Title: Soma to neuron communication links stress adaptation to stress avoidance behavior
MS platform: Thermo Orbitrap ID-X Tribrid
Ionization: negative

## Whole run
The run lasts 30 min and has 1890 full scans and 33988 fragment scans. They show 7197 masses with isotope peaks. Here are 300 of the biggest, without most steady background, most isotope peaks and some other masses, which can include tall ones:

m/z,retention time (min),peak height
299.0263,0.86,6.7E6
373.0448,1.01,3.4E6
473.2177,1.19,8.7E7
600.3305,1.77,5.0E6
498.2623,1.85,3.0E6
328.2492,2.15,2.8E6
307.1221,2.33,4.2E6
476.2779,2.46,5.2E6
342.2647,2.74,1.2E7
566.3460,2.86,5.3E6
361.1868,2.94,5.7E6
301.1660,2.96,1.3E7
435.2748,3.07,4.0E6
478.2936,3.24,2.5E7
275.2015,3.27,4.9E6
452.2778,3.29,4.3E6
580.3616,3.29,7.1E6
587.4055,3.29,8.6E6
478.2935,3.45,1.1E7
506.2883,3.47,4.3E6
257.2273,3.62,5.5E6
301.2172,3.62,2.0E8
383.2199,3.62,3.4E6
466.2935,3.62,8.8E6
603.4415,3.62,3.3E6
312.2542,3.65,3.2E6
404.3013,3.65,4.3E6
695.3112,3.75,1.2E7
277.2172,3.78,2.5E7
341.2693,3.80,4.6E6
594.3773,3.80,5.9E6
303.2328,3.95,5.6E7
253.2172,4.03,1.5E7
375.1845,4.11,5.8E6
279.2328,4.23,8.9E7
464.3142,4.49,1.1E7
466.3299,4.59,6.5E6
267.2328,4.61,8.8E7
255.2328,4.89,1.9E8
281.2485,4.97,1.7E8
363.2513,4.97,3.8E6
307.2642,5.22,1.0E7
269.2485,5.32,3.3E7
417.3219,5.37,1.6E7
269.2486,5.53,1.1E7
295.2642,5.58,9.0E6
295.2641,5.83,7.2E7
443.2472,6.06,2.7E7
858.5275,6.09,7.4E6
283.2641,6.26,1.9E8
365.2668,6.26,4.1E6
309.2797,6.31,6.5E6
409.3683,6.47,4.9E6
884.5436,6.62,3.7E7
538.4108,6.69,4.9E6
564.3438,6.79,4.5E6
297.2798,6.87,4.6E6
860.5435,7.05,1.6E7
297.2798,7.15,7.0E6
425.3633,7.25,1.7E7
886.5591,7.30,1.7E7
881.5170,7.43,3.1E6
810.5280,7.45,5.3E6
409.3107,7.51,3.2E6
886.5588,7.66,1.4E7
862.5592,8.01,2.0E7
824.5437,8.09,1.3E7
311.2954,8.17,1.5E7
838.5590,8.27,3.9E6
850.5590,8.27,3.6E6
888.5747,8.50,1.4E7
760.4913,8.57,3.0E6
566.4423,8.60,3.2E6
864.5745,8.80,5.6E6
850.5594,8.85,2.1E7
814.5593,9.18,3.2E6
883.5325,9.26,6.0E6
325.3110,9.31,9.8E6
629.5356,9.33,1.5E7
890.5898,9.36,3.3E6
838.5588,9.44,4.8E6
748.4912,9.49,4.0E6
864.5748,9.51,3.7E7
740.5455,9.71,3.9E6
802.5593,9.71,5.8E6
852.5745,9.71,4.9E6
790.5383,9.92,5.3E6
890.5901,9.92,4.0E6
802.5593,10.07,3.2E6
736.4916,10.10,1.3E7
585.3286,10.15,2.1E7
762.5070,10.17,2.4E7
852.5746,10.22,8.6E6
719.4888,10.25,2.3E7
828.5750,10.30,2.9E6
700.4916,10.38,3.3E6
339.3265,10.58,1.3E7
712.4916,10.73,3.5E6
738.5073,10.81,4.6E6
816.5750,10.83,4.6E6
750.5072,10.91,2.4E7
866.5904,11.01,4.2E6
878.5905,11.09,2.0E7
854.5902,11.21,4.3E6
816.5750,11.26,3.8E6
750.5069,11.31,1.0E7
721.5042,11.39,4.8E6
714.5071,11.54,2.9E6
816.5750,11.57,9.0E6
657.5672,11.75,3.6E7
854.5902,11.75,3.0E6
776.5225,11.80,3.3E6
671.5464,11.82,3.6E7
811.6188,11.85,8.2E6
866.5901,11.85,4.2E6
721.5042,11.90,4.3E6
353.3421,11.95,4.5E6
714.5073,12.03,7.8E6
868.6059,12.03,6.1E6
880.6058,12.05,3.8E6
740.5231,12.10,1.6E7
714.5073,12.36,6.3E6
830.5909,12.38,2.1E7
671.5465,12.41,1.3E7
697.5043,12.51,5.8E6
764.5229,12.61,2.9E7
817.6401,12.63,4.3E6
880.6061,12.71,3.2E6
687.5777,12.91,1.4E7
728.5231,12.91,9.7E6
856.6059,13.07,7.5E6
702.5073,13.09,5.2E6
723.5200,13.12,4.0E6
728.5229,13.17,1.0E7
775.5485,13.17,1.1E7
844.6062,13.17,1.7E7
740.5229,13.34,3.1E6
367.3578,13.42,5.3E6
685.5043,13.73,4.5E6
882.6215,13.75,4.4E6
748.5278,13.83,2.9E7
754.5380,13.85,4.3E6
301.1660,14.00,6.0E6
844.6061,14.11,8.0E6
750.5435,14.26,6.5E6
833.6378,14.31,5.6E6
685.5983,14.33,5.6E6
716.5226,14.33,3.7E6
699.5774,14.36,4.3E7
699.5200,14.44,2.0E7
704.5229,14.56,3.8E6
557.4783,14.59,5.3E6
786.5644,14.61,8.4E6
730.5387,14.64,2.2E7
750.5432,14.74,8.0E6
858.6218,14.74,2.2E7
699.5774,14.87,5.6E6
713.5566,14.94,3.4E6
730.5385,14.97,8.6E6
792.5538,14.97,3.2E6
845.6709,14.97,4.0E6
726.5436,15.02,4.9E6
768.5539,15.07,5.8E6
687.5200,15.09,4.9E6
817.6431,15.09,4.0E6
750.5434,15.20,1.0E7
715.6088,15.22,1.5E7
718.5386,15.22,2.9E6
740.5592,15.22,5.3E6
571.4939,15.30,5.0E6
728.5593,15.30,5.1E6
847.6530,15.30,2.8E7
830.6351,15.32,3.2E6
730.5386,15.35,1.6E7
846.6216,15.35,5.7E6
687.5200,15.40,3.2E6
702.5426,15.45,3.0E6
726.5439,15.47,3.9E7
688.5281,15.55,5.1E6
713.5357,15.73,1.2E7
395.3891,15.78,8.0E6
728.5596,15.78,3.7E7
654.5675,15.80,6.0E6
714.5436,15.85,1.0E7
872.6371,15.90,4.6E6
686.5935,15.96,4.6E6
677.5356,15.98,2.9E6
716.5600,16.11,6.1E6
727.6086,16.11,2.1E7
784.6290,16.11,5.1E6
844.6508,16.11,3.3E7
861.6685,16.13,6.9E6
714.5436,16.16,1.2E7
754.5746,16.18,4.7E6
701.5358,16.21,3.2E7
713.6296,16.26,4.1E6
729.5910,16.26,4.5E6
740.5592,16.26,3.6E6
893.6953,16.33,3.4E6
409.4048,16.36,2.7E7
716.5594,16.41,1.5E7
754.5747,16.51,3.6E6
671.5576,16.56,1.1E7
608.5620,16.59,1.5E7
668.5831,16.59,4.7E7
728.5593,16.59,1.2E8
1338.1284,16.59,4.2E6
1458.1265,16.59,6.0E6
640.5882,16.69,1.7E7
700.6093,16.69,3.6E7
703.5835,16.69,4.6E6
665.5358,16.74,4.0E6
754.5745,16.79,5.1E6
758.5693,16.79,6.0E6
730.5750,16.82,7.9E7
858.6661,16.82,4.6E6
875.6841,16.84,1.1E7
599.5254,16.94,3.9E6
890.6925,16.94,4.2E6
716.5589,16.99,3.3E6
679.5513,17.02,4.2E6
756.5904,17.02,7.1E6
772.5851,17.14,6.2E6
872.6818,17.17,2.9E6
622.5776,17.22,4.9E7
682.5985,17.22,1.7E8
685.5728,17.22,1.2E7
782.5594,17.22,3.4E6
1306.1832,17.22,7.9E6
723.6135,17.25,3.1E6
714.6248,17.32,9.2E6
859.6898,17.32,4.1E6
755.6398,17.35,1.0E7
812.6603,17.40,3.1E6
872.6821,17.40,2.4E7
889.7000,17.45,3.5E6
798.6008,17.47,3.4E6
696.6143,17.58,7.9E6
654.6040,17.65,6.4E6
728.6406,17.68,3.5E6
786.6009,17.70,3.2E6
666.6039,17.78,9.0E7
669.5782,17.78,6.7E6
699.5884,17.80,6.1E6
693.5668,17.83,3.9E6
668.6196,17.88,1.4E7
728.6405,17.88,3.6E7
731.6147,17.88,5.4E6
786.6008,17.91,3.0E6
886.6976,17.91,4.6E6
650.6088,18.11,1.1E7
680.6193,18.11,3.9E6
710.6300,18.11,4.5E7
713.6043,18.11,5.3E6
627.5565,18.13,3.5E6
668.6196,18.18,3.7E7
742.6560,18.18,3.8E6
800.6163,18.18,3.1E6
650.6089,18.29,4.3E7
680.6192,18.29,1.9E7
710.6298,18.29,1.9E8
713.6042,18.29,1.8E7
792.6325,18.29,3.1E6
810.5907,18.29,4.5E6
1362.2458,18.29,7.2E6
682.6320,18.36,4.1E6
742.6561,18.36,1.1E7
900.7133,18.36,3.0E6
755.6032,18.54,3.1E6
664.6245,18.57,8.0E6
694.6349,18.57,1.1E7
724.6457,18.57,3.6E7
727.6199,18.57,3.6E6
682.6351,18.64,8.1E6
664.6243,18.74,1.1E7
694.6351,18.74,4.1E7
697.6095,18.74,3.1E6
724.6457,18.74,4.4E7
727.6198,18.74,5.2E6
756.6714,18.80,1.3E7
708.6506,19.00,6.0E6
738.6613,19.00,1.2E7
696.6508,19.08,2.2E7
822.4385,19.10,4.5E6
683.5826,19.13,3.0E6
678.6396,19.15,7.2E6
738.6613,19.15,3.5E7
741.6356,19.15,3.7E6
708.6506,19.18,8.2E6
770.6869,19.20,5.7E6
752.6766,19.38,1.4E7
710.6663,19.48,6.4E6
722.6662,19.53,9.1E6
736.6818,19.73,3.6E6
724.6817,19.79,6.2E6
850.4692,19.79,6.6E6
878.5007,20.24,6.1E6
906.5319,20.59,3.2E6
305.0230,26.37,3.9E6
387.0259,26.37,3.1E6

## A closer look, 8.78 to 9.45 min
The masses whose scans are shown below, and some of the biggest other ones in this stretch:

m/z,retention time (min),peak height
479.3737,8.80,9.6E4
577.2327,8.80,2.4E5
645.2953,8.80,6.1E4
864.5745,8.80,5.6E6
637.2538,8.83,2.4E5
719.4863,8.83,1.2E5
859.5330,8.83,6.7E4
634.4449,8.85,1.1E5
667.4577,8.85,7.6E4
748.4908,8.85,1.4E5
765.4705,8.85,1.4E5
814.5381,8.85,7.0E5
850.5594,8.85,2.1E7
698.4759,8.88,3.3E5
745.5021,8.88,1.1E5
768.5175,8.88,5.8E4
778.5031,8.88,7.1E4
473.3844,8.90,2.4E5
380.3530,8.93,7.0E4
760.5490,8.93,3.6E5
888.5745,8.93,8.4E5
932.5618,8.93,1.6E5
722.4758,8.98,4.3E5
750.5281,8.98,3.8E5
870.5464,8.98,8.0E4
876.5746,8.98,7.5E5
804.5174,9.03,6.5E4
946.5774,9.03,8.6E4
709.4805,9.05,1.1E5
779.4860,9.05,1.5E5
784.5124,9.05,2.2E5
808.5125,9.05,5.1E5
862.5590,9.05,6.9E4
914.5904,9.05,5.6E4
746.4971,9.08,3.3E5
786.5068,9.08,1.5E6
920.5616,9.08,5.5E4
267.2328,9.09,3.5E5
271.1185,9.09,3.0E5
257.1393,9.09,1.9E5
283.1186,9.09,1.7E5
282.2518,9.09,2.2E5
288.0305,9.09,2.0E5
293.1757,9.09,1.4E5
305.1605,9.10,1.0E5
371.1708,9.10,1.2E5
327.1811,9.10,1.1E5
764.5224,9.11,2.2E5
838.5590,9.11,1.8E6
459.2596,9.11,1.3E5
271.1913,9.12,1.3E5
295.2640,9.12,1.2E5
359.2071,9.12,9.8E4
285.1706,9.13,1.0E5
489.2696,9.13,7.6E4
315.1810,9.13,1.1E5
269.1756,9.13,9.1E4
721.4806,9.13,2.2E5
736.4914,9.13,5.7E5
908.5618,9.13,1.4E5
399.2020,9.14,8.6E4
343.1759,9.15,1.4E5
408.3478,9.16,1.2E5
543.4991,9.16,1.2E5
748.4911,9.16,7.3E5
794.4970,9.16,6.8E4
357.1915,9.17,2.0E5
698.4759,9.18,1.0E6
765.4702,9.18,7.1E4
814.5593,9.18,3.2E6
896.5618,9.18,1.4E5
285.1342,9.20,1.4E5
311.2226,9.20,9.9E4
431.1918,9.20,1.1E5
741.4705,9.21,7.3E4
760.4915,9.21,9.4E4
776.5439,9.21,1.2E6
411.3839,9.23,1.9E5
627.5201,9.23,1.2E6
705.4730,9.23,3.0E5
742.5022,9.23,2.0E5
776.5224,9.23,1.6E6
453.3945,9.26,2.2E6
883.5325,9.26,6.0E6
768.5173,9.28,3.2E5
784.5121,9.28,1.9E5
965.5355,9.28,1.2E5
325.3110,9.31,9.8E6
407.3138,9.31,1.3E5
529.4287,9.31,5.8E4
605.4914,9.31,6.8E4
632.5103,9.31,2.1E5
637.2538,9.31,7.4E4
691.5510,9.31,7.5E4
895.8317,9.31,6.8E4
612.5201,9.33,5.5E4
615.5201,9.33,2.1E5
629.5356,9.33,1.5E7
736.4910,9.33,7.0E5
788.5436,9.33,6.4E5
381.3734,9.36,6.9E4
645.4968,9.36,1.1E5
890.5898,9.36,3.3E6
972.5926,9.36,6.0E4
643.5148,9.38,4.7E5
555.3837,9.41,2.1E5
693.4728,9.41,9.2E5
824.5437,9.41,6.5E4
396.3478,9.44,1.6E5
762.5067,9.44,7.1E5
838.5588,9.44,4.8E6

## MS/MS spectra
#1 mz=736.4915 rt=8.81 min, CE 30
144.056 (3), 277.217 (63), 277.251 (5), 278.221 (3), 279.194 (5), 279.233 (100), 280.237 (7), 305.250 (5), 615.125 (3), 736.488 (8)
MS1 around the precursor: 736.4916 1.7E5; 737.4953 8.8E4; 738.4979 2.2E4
Tentatively the lipid PE 36:5 (C41H72NO8P, [M-H]-). Estimated probability 0.52.
Fragment ions:
- 277.217: C18H29O2-
- 279.233: C18H31O2-
- 736.488: precursor

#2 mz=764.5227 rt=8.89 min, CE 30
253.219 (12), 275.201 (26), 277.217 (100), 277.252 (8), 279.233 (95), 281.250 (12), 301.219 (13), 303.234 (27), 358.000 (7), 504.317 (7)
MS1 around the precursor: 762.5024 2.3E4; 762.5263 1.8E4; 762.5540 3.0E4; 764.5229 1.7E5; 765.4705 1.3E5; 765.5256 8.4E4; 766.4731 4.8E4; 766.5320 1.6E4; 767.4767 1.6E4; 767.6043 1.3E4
Ion C43H75NO8P-, likely [M-H]- of C43H76NO8P; structure open. Estimated probability 0.98.
Fragment ions:
- 275.201: C18H27O2-
- 277.217: C18H29O2-
- 279.233: C18H31O2-

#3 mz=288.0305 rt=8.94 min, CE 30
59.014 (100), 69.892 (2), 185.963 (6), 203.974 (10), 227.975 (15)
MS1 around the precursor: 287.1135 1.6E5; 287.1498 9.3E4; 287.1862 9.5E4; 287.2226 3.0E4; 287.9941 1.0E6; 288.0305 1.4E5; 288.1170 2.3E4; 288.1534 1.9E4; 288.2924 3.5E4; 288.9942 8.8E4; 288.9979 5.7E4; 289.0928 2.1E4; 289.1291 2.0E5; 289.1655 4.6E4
Formula candidates: C11H12Cl2N3O2-, score 0.47. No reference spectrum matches. The spectrum may be mixed.

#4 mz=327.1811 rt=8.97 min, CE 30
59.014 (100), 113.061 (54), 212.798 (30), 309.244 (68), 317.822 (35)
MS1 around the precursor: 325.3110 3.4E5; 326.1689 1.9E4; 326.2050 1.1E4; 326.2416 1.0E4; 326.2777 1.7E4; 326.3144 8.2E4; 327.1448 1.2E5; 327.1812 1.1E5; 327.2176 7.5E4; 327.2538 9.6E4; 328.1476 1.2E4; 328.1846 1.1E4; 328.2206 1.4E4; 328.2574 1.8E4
Tentative composition C17H27O6-. Estimated probability 0.64. The spectrum may be mixed.
Fragment ions:
- 59.014: C2H3O2-
- 113.061: C6H9O2-

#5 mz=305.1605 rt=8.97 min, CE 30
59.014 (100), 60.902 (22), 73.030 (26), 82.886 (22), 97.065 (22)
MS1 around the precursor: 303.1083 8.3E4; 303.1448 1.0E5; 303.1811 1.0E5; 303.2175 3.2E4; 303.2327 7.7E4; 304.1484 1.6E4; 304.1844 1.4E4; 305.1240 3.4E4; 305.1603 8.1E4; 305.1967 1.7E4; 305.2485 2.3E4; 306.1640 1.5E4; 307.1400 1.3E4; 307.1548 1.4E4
Tentative composition C14H25O7-. Estimated probability 0.52.
Fragment ions:
- 59.014: C2H3O2-
- 73.030: C3H5O2-
- 97.065: C6H9O-

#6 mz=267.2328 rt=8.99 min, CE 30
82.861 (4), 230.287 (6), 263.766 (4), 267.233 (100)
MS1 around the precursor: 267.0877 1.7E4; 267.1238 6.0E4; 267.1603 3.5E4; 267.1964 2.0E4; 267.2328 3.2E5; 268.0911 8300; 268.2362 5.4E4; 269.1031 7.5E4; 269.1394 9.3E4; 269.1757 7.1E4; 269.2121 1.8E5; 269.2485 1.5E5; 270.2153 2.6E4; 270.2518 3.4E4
Tentative composition C17H31O2-. A better scan would help confirm this.

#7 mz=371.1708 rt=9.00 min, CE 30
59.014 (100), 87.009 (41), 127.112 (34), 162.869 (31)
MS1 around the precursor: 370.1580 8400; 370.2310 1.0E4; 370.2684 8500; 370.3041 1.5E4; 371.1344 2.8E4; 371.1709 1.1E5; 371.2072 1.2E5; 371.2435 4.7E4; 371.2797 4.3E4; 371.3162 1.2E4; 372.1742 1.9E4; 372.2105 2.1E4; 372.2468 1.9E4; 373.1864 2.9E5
Composition C18H27O8-; not identified further. A better scan would help confirm this. Estimated probability 0.97. The spectrum may be mixed.
Fragment ions:
- 59.014: C2H3O2-
- 87.009: C3H3O3-
- 127.112: C8H15O-

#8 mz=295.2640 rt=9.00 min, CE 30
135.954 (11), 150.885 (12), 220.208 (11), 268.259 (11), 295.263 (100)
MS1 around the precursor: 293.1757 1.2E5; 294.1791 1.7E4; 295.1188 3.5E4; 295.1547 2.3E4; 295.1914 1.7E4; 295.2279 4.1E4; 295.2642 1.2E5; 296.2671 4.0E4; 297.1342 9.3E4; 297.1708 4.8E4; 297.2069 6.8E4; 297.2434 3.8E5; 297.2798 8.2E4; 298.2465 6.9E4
Tentative composition C19H35O2-. A better scan would help confirm this.

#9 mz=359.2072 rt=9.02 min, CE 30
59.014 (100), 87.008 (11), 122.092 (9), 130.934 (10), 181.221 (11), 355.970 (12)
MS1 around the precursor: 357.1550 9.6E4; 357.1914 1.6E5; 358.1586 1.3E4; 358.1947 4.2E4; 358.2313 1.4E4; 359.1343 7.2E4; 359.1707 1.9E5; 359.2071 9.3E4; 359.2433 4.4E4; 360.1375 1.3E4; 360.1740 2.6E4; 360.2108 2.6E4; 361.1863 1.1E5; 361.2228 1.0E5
Tentative composition C18H31O7-. Estimated probability 0.63. The spectrum may be mixed.
Fragment ions:
- 59.014: C2H3O2-
- 87.008: C3H3O3-

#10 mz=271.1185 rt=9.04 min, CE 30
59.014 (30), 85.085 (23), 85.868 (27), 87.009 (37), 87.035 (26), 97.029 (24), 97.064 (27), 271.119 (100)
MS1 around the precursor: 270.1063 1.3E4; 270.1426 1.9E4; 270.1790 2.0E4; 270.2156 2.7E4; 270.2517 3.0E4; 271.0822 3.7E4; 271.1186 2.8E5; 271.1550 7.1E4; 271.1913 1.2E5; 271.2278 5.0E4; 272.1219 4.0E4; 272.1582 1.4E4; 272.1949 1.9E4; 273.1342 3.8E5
Composition C13H19O6-; not identified further. A better scan would help confirm this.

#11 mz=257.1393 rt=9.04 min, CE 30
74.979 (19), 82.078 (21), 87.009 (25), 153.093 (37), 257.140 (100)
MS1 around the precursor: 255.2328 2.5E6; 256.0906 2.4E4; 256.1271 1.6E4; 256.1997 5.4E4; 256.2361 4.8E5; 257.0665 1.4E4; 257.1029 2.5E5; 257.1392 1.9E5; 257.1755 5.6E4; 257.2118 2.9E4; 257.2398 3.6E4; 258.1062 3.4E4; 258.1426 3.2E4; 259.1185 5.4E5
Tentative composition C13H21O5-. Estimated probability 0.72. The spectrum may be mixed.
Fragment ions:
- 87.009: C3H3O3-
- 153.093: C9H13O2-
- 257.140: precursor

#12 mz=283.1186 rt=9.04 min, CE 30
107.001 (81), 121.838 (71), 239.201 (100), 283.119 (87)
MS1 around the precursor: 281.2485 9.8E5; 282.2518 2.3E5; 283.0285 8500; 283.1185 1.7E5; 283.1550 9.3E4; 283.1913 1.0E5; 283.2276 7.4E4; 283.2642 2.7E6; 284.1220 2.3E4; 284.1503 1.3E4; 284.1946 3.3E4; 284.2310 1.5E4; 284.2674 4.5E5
Composition C14H19O6-; not identified further. A better scan would help confirm this. The spectrum may be mixed.

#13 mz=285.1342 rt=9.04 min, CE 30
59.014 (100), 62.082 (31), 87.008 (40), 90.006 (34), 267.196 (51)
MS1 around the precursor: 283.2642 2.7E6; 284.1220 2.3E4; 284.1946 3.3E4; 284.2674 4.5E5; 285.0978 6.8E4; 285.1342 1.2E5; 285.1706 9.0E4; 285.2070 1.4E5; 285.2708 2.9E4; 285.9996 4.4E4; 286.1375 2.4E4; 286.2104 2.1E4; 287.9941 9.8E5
Composition C14H21O6-; not identified further. A better scan would help confirm this. Estimated probability 0.96. The spectrum may be mixed.
Fragment ions:
- 59.014: C2H3O2-
- 87.008: C3H3O3-

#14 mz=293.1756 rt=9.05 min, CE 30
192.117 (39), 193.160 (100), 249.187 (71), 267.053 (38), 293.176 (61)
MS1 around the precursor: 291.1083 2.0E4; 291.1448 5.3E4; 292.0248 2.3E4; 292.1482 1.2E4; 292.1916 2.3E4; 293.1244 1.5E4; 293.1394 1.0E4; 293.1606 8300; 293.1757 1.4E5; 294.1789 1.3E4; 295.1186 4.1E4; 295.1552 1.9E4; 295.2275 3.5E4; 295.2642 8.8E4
Ion C17H25O4-, likely [M-H]- of C17H26O4; structure open. Estimated probability 0.71.
Fragment ions:
- 193.160: C13H21O-
- 249.187: C16H25O2-
- 293.176: precursor

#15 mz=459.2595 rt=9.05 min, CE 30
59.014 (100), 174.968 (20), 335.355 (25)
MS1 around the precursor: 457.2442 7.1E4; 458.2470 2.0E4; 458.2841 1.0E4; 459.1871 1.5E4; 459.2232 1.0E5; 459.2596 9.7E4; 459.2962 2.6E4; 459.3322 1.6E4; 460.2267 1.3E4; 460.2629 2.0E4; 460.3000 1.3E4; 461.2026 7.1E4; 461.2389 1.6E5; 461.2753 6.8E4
Tentative composition C23H39O9-. A better scan would help confirm this. Estimated probability 0.71. The spectrum may be mixed.
Fragment ions:
- 59.014: C2H3O2-

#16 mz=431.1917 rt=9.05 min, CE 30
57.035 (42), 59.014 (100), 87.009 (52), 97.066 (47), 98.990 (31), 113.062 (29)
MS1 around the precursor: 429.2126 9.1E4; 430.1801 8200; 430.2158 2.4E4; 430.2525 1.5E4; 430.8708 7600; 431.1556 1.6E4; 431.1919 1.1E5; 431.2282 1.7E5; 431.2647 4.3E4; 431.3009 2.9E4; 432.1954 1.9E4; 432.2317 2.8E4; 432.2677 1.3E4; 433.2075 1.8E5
Tentative composition C20H31O10-. Estimated probability 0.83. The spectrum may be mixed.
Fragment ions:
- 57.035: C3H5O-
- 59.014: C2H3O2-
- 87.009: C3H3O3-
- 97.066: C6H9O-

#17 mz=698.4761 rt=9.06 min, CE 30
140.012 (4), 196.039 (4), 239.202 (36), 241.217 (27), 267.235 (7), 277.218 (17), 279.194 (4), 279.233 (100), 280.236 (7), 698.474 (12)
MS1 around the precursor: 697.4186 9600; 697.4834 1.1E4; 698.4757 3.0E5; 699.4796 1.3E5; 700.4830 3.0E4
Lipid: PE 33:3 (C38H70NO8P, [M-H]-).
Fragment ions:
- 140.012: C2H7NO4P-
- 239.202: C15H27O2-
- 241.217: C15H29O2-
- 277.218: C18H29O2-
- 279.233: C18H31O2-
- 698.474: precursor

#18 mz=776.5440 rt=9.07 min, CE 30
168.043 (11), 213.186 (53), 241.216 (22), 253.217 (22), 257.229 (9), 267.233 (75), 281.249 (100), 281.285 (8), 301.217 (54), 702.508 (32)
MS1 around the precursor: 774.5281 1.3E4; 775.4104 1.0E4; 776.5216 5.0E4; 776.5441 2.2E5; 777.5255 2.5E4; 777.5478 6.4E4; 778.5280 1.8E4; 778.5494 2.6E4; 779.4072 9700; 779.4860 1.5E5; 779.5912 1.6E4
PC 31:1, C39H76NO8P, [M+CH3COO]-; phosphatidylcholine by its class-specific fragments.
Fragment ions:
- 168.043: C4H11NO4P-
- 213.186: C13H25O2-
- 241.216: C15H29O2-
- 253.217: C16H29O2-
- 267.233: C17H31O2-
- 281.249: C18H33O2-
- 281.285: C19H37O-
- 301.217: C20H29O2-
- 702.508: C38H73NO8P-

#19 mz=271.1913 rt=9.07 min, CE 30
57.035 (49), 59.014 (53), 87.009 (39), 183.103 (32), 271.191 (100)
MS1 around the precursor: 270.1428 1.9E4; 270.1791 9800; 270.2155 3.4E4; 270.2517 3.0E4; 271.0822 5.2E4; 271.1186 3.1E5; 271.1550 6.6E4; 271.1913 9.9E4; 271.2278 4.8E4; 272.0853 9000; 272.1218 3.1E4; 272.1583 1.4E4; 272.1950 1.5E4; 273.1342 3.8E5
Composition C15H27O4-; not identified further. Estimated probability 0.97.
Fragment ions:
- 57.035: C3H5O-
- 59.014: C2H3O2-
- 87.009: C3H3O3-
- 183.103: C10H15O3-
- 271.191: precursor

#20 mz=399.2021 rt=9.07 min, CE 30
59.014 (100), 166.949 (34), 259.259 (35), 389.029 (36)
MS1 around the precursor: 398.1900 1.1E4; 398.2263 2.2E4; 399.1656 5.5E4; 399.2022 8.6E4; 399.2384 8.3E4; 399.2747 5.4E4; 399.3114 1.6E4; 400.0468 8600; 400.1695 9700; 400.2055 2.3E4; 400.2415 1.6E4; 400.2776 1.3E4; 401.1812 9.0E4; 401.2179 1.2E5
Tentative composition C20H31O8-. Some main peaks are unassigned, so the spectrum may be mixed. The spectrum may be mixed.

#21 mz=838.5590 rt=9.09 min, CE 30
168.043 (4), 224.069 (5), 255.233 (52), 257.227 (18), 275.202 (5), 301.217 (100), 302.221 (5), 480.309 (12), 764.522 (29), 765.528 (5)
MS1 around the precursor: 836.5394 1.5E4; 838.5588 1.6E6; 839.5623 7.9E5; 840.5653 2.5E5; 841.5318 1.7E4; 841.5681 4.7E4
PC 16:0_20:5, C44H78NO8P, [M+CH3COO]-; phosphatidylcholine by its class-specific fragments.
Fragment ions:
- 168.043: C4H11NO4P-
- 224.069: C7H15NO5P-
- 255.233: C16H31O2-
- 257.227: C19H29-
- 275.202: C18H27O2-
- 301.217: C20H29O2-
- 480.309: C23H47NO7P-
- 764.522: C43H75NO8P-

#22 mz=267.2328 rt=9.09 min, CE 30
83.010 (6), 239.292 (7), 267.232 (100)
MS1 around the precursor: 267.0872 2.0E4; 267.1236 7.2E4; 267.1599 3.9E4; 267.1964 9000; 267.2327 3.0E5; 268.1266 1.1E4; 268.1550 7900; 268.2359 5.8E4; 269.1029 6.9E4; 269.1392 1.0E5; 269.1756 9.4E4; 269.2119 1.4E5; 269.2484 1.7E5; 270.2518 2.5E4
Tentative composition C17H31O2-. A better scan would help confirm this.

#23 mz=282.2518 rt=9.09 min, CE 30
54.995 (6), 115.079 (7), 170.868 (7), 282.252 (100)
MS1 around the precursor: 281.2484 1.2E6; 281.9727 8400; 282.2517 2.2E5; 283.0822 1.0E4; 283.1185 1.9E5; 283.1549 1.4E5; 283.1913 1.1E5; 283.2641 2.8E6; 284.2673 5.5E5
Tentative composition C18H33O2-. What was isolated is the M+1 isotope of that ion.

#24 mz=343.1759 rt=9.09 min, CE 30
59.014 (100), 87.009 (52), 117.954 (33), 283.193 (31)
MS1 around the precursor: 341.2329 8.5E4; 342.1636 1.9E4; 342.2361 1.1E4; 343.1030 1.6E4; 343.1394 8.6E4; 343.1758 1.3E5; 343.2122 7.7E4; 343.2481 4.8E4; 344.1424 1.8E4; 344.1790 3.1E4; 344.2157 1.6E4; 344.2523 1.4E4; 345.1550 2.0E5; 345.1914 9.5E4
Composition C17H27O7-; not identified further. Estimated probability 0.94.
Fragment ions:
- 59.014: C2H3O2-
- 87.009: C3H3O3-

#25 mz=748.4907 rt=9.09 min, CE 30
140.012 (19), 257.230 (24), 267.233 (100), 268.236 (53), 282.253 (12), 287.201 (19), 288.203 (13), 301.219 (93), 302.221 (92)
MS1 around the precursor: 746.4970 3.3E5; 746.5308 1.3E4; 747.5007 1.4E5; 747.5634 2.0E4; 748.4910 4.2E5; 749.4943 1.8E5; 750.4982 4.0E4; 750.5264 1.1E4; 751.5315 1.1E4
Composition C42H71NO8P-; not identified further. A better scan would help confirm this.

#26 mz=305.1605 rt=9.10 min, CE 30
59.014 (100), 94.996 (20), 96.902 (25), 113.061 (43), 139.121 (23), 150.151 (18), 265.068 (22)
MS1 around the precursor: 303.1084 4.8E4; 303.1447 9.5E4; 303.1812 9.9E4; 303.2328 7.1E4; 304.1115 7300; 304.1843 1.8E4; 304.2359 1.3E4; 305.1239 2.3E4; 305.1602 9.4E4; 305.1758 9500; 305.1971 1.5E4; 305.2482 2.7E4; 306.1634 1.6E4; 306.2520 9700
Tentative composition C14H25O7-. A better scan would help confirm this. Estimated probability 0.74.
Fragment ions:
- 59.014: C2H3O2-
- 113.061: C6H9O2-

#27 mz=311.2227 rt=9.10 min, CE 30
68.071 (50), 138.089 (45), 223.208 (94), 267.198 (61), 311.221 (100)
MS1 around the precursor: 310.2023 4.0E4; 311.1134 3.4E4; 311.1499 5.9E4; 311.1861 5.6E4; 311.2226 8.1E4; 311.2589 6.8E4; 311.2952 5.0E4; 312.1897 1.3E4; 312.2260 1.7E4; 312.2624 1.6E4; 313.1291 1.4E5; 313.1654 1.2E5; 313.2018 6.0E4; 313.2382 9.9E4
Tentative composition C18H31O4-. May be an in-source fragment. The spectrum may be mixed.

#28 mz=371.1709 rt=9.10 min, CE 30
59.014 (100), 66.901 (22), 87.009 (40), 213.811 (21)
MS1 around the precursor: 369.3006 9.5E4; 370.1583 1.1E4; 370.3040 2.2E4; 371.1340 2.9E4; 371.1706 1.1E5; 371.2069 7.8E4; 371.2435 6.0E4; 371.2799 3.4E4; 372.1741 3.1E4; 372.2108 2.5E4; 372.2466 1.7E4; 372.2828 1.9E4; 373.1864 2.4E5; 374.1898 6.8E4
Composition C18H27O8-; not identified further. Estimated probability 0.91.
Fragment ions:
- 59.014: C2H3O2-
- 87.009: C3H3O3-

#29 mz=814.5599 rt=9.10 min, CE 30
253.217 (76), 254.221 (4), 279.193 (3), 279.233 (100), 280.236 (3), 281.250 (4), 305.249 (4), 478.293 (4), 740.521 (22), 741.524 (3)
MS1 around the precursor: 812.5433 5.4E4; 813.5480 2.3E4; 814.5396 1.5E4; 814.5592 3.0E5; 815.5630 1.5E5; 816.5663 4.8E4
Level 3: PC 16:1_18:2 | C42H78NO8P | [M+CH3COO]-.
Fragment ions:
- 253.217: C16H29O2-
- 279.233: C18H31O2-
- 305.249: C20H33O2-
- 478.293: C23H45NO7P-
- 740.521: C41H75NO8P-

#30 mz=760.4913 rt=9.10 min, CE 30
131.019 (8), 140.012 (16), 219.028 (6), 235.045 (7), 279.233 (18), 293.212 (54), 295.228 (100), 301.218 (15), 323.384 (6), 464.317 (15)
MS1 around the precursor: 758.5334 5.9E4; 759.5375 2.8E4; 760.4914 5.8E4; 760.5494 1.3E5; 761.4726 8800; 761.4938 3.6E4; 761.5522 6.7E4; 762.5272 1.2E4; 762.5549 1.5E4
Ion C43H71NO8P-, likely [M-H]- of C43H72NO8P; structure open. Estimated probability 0.93.
Fragment ions:
- 140.012: C2H7NO4P-
- 219.028: C4H12O8P-
- 279.233: C18H31O2-
- 293.212: C18H29O3-
- 295.228: C18H31O3-
- 301.218: C20H29O2-
- 464.317: C30H42NO3-

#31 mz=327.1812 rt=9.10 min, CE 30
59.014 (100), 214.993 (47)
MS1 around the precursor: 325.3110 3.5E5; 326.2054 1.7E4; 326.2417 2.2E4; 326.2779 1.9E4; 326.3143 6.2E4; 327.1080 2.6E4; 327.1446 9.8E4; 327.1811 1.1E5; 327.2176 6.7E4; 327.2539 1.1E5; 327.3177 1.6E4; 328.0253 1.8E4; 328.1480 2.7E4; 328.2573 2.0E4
Tentative composition C17H27O6-. A better scan would help confirm this. Estimated probability 0.83. The spectrum may be mixed.
Fragment ions:
- 59.014: C2H3O2-

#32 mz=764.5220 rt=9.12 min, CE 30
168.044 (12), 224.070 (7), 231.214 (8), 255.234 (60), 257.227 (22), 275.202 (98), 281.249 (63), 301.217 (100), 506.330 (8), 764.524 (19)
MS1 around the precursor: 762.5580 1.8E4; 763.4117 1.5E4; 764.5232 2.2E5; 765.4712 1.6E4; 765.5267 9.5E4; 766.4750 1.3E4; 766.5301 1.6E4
Ion C43H75NO8P-, likely [M-H]- of C43H76NO8P; structure open. Estimated probability 1.00. Class: Glycerophospholipids.
Fragment ions:
- 168.044: C4H11NO4P-
- 224.070: C7H15NO5P-
- 255.234: C16H31O2-
- 257.227: C19H29-
- 275.202: C18H27O2-
- 281.249: C18H33O2-
- 301.217: C20H29O2-
- 764.524: precursor

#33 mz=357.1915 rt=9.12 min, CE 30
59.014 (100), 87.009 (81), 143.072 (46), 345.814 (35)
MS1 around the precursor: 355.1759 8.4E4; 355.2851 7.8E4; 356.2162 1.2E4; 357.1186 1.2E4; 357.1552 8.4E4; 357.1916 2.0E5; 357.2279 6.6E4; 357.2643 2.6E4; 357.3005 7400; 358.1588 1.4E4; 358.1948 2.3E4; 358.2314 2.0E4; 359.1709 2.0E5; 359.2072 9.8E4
Tentative composition C18H29O7-. Estimated probability 0.84.
Fragment ions:
- 59.014: C2H3O2-
- 87.009: C3H3O3-
- 143.072: C7H11O3-

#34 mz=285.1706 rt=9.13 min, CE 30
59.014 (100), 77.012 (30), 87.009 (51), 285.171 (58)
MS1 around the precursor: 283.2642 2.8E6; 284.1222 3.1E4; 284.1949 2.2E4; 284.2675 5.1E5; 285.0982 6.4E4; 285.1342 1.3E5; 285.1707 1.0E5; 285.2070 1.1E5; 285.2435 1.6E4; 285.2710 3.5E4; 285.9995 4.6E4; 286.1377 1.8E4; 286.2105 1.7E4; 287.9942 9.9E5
Ion C15H25O5-, likely [M+HCOO]- of C14H24O3; structure open. Estimated probability 0.72. The spectrum may be mixed.
Fragment ions:
- 59.014: C2H3O2-
- 87.009: C3H3O3-
- 285.171: precursor

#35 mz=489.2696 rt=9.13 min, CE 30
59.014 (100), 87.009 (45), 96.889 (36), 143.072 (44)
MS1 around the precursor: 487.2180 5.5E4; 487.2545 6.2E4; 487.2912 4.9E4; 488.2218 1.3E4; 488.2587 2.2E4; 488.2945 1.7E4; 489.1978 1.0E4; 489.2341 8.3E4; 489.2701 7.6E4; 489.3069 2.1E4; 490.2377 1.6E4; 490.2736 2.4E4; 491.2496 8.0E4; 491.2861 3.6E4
Tentative composition C24H41O10-. A better scan would help confirm this. Estimated probability 0.90. The spectrum may be mixed.
Fragment ions:
- 59.014: C2H3O2-
- 87.009: C3H3O3-
- 143.072: C7H11O3-

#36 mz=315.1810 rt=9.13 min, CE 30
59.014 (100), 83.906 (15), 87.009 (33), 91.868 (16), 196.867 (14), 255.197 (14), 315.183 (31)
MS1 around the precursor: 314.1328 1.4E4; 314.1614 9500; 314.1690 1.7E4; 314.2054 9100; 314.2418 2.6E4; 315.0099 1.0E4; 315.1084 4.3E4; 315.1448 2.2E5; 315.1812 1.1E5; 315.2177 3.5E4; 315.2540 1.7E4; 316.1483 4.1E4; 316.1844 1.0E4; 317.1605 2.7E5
Tentative composition C16H27O6-. Estimated probability 0.65. The spectrum may be mixed.
Fragment ions:
- 59.014: C2H3O2-
- 87.009: C3H3O3-
- 315.183: precursor

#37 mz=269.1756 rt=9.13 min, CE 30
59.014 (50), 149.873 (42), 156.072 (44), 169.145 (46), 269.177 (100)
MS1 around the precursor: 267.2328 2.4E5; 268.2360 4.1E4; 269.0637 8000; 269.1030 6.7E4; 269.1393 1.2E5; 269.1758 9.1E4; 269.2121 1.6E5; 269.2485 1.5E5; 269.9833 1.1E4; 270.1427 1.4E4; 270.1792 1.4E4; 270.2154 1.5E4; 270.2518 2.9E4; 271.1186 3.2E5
Composition C15H25O4-; not identified further. The spectrum may be mixed.

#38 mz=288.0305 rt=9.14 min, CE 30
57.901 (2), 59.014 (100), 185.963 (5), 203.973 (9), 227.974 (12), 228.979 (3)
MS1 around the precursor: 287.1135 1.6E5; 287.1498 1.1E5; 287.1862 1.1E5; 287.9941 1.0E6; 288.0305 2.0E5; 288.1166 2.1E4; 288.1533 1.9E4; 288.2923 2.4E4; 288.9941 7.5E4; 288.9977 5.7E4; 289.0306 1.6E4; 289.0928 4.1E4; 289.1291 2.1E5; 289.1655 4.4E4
Formula candidates: C11H12Cl2N3O2-, score 0.52. If right, neutral C11H13Cl2N3O2, [M-H]-. Assuming C11H12Cl2N3O2-: assigned product ions: 227.974 C8H4Cl2N3O-, 203.973 C6H4Cl2N3O-, 185.963 C6H2Cl2N3-, 59.014 C2H3O2-. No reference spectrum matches. The spectrum may be mixed.

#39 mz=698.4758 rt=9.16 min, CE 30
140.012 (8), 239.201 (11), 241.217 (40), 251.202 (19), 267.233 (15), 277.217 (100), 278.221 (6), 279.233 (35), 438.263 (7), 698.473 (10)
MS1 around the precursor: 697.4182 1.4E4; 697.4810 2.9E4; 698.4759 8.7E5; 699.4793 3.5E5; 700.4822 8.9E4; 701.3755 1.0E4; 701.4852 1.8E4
phosphatidylethanolamine; PE 33:3; C38H70NO8P; [M-H]-.
Fragment ions:
- 140.012: C2H7NO4P-
- 239.201: C15H27O2-
- 241.217: C15H29O2-
- 251.202: C16H27O2-
- 267.233: C17H31O2-
- 277.217: C18H29O2-
- 279.233: C18H31O2-
- 438.263: C20H41NO7P-
- 698.473: precursor

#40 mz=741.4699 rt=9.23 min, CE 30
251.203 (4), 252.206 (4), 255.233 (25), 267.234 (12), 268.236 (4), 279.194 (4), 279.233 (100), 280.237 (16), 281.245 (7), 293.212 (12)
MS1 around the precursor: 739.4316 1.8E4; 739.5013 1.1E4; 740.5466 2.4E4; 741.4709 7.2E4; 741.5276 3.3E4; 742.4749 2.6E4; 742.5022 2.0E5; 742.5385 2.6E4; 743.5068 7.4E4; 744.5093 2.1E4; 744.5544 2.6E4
Ion C40H70O10P-, likely [M-H]- of C40H71O10P; structure open. Estimated probability 0.74.
Fragment ions:
- 255.233: C16H31O2-
- 267.234: C17H31O2-
- 279.233: C18H31O2-
- 293.212: C18H29O3-

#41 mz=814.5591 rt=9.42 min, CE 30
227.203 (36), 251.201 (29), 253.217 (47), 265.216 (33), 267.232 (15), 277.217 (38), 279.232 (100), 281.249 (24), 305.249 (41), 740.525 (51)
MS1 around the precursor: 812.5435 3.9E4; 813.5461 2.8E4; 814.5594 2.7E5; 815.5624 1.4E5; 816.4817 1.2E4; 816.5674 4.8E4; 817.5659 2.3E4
phosphatidylcholine; PC 34:3; C42H78NO8P; [M+CH3COO]-.
Fragment ions:
- 251.201: C16H27O2-
- 253.217: C16H29O2-
- 267.232: C17H31O2-
- 277.217: C18H29O2-
- 279.232: C18H31O2-
- 281.249: C18H33O2-
- 305.249: C20H33O2-
- 740.525: C41H75NO8P-

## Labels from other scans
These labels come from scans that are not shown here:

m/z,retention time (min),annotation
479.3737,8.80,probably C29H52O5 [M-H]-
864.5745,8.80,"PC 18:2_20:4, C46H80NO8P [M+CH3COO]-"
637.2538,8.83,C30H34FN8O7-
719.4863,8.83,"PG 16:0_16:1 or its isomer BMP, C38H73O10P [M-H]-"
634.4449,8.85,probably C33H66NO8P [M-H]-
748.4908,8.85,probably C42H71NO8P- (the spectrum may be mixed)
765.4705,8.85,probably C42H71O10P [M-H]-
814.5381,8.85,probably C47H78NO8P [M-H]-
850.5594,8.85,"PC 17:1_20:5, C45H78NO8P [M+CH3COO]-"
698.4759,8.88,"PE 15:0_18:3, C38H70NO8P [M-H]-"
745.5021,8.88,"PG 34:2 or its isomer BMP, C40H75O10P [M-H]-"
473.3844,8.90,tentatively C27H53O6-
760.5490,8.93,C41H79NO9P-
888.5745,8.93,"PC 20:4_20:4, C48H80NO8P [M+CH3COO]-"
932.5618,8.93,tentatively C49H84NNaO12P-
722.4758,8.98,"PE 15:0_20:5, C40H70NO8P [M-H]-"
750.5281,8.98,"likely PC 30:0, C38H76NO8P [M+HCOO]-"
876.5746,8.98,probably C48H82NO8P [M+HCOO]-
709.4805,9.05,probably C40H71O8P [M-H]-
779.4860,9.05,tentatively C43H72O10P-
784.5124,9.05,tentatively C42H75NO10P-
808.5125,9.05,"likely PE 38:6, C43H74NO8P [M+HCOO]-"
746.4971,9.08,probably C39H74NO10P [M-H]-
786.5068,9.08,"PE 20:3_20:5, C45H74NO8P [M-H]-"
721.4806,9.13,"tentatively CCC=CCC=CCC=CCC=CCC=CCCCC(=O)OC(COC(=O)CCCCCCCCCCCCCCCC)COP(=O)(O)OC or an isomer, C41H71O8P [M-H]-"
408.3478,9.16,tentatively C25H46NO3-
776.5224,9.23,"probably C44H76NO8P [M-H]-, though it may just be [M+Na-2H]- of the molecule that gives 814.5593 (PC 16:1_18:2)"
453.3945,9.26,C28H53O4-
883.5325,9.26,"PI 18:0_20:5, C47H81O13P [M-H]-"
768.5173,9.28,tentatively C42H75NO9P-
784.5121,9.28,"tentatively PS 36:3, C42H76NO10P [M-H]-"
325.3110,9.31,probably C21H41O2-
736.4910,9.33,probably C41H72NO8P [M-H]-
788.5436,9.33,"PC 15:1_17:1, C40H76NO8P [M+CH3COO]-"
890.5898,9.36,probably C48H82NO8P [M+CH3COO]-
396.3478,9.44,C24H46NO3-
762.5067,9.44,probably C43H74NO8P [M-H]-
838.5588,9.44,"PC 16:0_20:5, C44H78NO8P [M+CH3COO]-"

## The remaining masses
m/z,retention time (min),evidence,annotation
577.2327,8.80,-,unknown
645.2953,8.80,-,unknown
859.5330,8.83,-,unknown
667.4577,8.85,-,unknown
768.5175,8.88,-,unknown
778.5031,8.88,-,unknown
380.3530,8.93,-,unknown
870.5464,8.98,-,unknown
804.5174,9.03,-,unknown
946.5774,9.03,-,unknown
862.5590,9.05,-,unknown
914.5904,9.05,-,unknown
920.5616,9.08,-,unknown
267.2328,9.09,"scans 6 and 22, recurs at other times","tentatively C17H31O2- (perhaps background, or a peak's tail)"
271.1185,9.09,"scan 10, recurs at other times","probably C13H19O6- (perhaps background, or a peak's tail)"
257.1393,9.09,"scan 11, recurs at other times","tentatively C13H21O5- (the spectrum may be mixed) (perhaps background, or a peak's tail)"
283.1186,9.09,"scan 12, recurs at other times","probably C14H19O6- (the spectrum may be mixed) (perhaps background, or a peak's tail)"
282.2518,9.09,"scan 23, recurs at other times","perhaps an isotope peak of C18H33O2- (perhaps background, or a peak's tail)"
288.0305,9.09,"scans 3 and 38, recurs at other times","unknown (perhaps background, or a peak's tail)"
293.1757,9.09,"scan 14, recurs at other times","probably C17H26O4 [M-H]- (perhaps background, or a peak's tail)"
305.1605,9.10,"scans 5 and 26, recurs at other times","tentatively C14H25O7- (perhaps background, or a peak's tail)"
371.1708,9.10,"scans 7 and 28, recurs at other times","probably C18H27O8- (the spectrum may be mixed) (perhaps background, or a peak's tail)"
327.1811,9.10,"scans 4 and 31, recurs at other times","tentatively C17H27O6- (the spectrum may be mixed) (perhaps background, or a peak's tail)"
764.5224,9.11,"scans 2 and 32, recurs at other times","probably C43H76NO8P [M-H]- (perhaps background, or a peak's tail)"
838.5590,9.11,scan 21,"PC 16:0_20:5, C44H78NO8P [M+CH3COO]-"
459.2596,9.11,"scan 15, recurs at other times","tentatively C23H39O9- (the spectrum may be mixed) (perhaps background, or a peak's tail)"
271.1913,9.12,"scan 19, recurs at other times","C15H27O4- (perhaps background, or a peak's tail)"
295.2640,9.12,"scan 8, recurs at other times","tentatively C19H35O2- (perhaps background, or a peak's tail)"
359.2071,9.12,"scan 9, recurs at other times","tentatively C18H31O7- (the spectrum may be mixed) (perhaps background, or a peak's tail)"
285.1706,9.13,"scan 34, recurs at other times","probably C14H24O3 [M+HCOO]- (the spectrum may be mixed) (perhaps background, or a peak's tail)"
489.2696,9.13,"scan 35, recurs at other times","tentatively C24H41O10- (the spectrum may be mixed) (perhaps background, or a peak's tail)"
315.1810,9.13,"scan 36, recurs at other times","tentatively C16H27O6- (the spectrum may be mixed) (perhaps background, or a peak's tail)"
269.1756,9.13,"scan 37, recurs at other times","probably C15H25O4- (the spectrum may be mixed) (perhaps background, or a peak's tail)"
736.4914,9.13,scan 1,"tentatively PE 36:5, C41H72NO8P [M-H]-"
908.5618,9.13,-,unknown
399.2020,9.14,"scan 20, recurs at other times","tentatively C20H31O8- (the spectrum may be mixed) (perhaps background, or a peak's tail)"
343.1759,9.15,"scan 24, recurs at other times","C17H27O7- (perhaps background, or a peak's tail)"
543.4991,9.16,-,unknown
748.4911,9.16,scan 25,probably C42H71NO8P-
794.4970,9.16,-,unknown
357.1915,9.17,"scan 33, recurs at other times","tentatively C18H29O7- (perhaps background, or a peak's tail)"
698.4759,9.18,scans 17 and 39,"PE 33:3, C38H70NO8P [M-H]-"
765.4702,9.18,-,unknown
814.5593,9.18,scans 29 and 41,"PC 16:1_18:2, C42H78NO8P [M+CH3COO]-"
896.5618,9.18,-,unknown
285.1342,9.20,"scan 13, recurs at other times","probably C14H21O6- (the spectrum may be mixed) (perhaps background, or a peak's tail)"
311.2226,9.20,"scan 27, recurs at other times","tentatively C18H31O4- (the spectrum may be mixed) (perhaps background, or a peak's tail)"
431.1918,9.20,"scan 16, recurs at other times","tentatively C20H31O10- (the spectrum may be mixed) (perhaps background, or a peak's tail)"
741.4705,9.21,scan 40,probably C40H71O10P [M-H]-
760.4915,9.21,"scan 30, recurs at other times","probably C43H72NO8P [M-H]- (perhaps background, or a peak's tail)"
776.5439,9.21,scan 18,"PC 31:1, C39H76NO8P [M+CH3COO]-"
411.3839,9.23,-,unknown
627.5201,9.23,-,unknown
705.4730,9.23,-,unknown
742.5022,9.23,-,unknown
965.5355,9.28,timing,probably [M-H+CH3COONa]- of the molecule that gives 883.5325 (PI 18:0_20:5)
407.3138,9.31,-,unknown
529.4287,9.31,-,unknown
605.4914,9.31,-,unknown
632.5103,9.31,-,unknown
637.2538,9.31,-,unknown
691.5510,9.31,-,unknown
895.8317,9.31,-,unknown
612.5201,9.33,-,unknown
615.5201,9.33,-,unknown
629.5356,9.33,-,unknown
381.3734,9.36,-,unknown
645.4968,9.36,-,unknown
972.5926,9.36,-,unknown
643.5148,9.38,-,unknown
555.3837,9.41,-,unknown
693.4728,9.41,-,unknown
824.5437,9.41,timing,probably [M+HCOO]- of the molecule that gives 838.5588 (PC 16:0_20:5)

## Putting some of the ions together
- At 9.26 min, 2 masses probably come from one molecule, PI 18:0_20:5 (C47H81O13P): 883.5325 [M-H]- and 965.5355 [M-H+CH3COONa]-.
- At 9.44 min, 2 masses probably come from one molecule, PC 16:0_20:5 (C44H78NO8P): 838.5588 [M+CH3COO]- and 824.5437 [M+HCOO]-.